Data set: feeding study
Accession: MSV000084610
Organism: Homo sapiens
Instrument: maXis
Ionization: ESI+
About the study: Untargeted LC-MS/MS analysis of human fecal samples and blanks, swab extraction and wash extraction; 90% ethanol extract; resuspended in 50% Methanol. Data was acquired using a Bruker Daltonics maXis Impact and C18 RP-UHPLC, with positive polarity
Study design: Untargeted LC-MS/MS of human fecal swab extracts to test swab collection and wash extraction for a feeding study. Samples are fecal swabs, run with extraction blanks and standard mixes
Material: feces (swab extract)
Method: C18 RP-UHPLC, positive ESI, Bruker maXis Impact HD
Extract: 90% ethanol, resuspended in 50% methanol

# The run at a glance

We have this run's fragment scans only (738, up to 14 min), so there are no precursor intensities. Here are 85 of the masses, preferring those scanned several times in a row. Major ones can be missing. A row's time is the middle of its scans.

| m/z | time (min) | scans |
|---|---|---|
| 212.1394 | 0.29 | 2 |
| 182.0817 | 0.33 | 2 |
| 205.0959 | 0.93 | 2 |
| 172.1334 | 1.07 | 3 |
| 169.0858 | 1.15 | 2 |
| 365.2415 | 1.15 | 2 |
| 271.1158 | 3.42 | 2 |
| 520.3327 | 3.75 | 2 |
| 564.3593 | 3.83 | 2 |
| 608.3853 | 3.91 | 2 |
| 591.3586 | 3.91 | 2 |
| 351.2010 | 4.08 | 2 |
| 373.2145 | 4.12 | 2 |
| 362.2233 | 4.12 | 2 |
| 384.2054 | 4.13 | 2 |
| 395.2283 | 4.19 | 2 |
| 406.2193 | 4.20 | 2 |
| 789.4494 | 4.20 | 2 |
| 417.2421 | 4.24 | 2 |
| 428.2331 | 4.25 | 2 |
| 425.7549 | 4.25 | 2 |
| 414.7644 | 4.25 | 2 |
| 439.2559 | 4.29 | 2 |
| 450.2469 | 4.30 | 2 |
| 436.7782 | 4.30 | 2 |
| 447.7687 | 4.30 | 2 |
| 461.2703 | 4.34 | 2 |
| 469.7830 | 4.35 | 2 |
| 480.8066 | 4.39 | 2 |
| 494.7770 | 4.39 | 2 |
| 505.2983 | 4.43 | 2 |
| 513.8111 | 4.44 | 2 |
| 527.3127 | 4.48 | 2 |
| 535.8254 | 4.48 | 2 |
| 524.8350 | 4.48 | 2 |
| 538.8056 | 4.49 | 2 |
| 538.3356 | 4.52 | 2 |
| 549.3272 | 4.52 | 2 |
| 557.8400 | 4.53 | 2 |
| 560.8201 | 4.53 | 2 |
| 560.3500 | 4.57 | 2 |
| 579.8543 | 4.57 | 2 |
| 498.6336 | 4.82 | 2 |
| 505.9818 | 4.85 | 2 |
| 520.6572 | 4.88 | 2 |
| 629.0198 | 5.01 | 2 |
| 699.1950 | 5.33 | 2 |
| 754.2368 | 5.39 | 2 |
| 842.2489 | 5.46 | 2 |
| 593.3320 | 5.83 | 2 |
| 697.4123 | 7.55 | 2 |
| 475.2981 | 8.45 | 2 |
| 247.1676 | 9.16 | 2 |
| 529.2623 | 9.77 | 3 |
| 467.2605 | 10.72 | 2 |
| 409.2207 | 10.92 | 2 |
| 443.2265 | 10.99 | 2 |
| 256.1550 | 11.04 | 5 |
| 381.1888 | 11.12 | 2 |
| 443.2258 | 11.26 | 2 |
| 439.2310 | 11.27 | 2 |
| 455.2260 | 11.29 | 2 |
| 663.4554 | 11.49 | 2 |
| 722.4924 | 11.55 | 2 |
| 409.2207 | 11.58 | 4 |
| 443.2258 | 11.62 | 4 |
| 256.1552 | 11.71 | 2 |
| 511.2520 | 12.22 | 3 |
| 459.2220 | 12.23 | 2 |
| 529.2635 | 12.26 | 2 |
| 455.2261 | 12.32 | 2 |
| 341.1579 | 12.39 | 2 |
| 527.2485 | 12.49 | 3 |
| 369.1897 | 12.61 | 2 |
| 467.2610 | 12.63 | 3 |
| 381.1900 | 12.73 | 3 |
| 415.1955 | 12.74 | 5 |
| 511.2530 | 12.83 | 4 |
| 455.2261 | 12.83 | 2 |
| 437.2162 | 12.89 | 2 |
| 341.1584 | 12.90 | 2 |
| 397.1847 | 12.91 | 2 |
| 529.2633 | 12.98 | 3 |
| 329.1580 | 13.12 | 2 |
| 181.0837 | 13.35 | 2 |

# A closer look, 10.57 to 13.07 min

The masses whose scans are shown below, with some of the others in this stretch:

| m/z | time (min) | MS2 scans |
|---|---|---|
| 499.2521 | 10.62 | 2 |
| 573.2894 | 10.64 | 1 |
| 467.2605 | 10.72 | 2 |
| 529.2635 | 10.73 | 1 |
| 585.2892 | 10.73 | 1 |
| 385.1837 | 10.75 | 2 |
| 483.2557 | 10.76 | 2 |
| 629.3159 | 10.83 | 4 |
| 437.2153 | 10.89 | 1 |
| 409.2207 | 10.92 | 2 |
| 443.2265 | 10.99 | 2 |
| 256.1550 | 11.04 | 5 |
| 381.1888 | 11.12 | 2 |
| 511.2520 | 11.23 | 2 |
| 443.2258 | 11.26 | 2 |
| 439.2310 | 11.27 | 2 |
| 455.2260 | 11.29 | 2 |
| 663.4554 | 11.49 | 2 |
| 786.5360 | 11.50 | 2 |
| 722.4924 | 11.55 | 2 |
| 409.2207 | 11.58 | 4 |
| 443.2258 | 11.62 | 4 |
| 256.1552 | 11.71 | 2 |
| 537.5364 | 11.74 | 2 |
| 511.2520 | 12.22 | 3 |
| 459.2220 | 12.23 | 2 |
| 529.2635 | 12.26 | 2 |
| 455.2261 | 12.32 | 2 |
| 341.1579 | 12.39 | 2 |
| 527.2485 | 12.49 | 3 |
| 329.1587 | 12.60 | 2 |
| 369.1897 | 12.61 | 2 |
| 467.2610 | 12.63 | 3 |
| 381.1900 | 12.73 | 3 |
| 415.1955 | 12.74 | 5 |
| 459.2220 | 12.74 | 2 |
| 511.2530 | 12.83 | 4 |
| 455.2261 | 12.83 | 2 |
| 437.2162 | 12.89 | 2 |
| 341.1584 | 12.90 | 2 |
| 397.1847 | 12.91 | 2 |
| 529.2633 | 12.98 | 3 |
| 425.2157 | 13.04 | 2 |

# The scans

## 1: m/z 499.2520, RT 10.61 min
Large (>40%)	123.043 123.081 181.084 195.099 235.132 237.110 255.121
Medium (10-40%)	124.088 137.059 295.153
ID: Tentative composition C23H40NaO10+. Estimated probability 0.56.
Assigned peaks:
- 123.081 = C8H11O+
- 181.084 = C8H14NaO3+
- 195.099 = C9H16NaO3+
- 237.110 = C11H18NaO4+

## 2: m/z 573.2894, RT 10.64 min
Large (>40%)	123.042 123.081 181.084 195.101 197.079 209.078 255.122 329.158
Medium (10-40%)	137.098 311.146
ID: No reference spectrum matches. Ranked ion formulas (unconfirmed): C26H46NaO12+, score 0.11. By mass alone: 137.098 C9H13O+.

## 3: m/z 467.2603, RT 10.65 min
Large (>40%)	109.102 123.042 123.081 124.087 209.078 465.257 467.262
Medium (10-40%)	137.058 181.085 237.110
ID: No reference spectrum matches. Ranked ion formulas (unconfirmed): C23H40NaO8+, score 0.12. By mass alone: 109.102 C8H13+.

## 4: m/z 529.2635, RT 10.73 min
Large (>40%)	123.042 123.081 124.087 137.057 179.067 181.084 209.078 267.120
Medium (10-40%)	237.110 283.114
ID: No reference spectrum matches. Formula: undetermined.

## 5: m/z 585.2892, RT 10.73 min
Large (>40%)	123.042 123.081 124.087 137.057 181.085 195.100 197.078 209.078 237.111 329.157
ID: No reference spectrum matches. Ranked ion formulas (unconfirmed): C27H46NaO12+, score 0.11.

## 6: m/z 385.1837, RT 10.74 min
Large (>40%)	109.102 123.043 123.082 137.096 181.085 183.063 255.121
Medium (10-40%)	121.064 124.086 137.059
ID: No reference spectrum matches. Ranked ion formulas (unconfirmed): C17H30NaO8+, score 0.14. By mass alone: 109.102 C8H13+.

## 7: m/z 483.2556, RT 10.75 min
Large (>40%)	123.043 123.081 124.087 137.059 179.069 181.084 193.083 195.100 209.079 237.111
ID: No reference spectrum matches. Ranked ion formulas (unconfirmed): C23H40NaO9+, score 0.16.

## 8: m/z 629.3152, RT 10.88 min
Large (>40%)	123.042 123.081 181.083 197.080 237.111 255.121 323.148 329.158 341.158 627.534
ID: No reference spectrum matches. Ranked ion formulas (unconfirmed): C29H50NaO13+, score 0.09.

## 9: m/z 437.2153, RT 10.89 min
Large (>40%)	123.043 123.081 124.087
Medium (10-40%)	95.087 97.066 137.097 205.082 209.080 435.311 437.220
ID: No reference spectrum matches. Ranked ion formulas (unconfirmed): C21H34NaO8+, score 0.16. By mass alone: 95.087 C7H11+.

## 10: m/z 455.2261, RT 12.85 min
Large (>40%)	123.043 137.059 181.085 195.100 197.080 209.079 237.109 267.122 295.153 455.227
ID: Ion C21H36NaO9+, likely [M+Na]+ of C21H36O9; structure open. Estimated probability 0.83.
Assigned peaks:
- 195.100 = C9H16NaO3+
- 209.079 = C9H14NaO4+
- 237.109 = C11H18NaO4+
- 455.227 = C21H36NaO9+ (precursor)

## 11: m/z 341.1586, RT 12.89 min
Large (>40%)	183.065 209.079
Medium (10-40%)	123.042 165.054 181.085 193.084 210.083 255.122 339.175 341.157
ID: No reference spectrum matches. Formula: undetermined.

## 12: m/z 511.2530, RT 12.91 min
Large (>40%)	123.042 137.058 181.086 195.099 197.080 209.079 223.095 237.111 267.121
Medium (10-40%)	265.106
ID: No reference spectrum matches. Ranked ion formulas (unconfirmed): C24H40NaO10+, score 0.08.

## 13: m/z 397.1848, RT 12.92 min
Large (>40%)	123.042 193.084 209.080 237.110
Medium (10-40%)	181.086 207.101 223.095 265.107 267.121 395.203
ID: Ion C18H30NaO8+, likely [M+Na]+ of C18H30O8; structure open. Estimated probability 0.86.
Assigned peaks:
- 123.042 = C5H8NaO2+
- 265.107 = C12H18NaO5+

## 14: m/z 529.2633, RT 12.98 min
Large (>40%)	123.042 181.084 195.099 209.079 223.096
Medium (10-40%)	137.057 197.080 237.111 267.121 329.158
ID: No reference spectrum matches. Ranked ion formulas (unconfirmed): C24H42NaO11+, score 0.10.

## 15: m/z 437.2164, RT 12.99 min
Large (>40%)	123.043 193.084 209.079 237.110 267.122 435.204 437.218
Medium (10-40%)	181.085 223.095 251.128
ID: Tentative composition C21H34NaO8+. This ion alone may not settle the call. Estimated probability 0.53.
Assigned peaks:
- 193.084 = C9H14NaO3+
- 209.079 = C9H14NaO4+
- 223.095 = C10H16NaO4+
- 237.110 = C11H18NaO4+
- 437.218 = C21H34NaO8+ (precursor)

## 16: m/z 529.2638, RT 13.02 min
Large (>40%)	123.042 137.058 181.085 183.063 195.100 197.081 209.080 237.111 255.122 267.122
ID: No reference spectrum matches. Ranked ion formulas (unconfirmed): C24H42NaO11+, score 0.08.

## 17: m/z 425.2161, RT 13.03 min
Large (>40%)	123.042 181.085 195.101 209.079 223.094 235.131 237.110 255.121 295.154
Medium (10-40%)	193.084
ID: Ion C20H34NaO8+, likely [M+Na]+ of C20H34O8; structure open. Estimated probability 0.89.
Assigned peaks:
- 123.042 = C5H8NaO2+
- 193.084 = C9H14NaO3+
- 223.094 = C10H16NaO4+

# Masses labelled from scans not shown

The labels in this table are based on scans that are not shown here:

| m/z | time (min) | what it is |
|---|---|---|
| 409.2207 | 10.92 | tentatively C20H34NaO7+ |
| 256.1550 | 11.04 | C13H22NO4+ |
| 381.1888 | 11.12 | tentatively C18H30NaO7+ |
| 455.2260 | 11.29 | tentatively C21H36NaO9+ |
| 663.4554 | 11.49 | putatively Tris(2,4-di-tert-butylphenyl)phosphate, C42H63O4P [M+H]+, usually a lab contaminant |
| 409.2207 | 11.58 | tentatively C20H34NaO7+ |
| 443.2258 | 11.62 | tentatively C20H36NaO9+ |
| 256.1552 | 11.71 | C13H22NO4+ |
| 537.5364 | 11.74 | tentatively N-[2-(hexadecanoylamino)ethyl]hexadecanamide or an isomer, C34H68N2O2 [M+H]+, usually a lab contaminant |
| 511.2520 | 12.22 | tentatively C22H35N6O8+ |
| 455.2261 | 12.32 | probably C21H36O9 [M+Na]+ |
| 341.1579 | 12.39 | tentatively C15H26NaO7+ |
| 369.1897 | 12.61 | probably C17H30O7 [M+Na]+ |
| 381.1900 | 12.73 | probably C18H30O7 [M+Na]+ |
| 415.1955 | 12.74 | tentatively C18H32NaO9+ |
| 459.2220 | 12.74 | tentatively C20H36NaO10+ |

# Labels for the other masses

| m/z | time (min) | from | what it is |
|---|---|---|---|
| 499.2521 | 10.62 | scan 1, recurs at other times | tentatively C23H40NaO10+ (perhaps background, or a peak's tail) |
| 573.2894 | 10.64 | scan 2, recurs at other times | unassigned (perhaps background, or a peak's tail) |
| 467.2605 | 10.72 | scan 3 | unassigned |
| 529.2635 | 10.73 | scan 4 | unassigned |
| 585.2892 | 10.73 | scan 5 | unassigned |
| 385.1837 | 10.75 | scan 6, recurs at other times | unassigned (perhaps background, or a peak's tail) |
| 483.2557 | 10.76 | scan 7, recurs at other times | unassigned (perhaps background, or a peak's tail) |
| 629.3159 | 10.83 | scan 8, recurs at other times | unassigned (perhaps background, or a peak's tail) |
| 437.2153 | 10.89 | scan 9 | unassigned |
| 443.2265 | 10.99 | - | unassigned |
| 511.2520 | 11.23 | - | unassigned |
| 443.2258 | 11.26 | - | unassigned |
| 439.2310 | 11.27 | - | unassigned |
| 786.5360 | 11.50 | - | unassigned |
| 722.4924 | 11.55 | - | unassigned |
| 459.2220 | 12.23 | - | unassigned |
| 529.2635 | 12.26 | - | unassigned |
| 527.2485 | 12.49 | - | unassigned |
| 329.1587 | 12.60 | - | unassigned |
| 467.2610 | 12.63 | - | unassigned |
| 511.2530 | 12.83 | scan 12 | unassigned |
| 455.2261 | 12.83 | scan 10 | probably C21H36O9 [M+Na]+ |
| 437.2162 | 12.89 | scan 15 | tentatively C21H34NaO8+ |
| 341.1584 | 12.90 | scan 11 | unassigned |
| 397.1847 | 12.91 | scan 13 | probably C18H30O8 [M+Na]+ |
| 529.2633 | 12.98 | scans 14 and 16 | unassigned |
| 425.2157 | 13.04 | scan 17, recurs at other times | probably C20H34O8 [M+Na]+ (perhaps background, or a peak's tail) |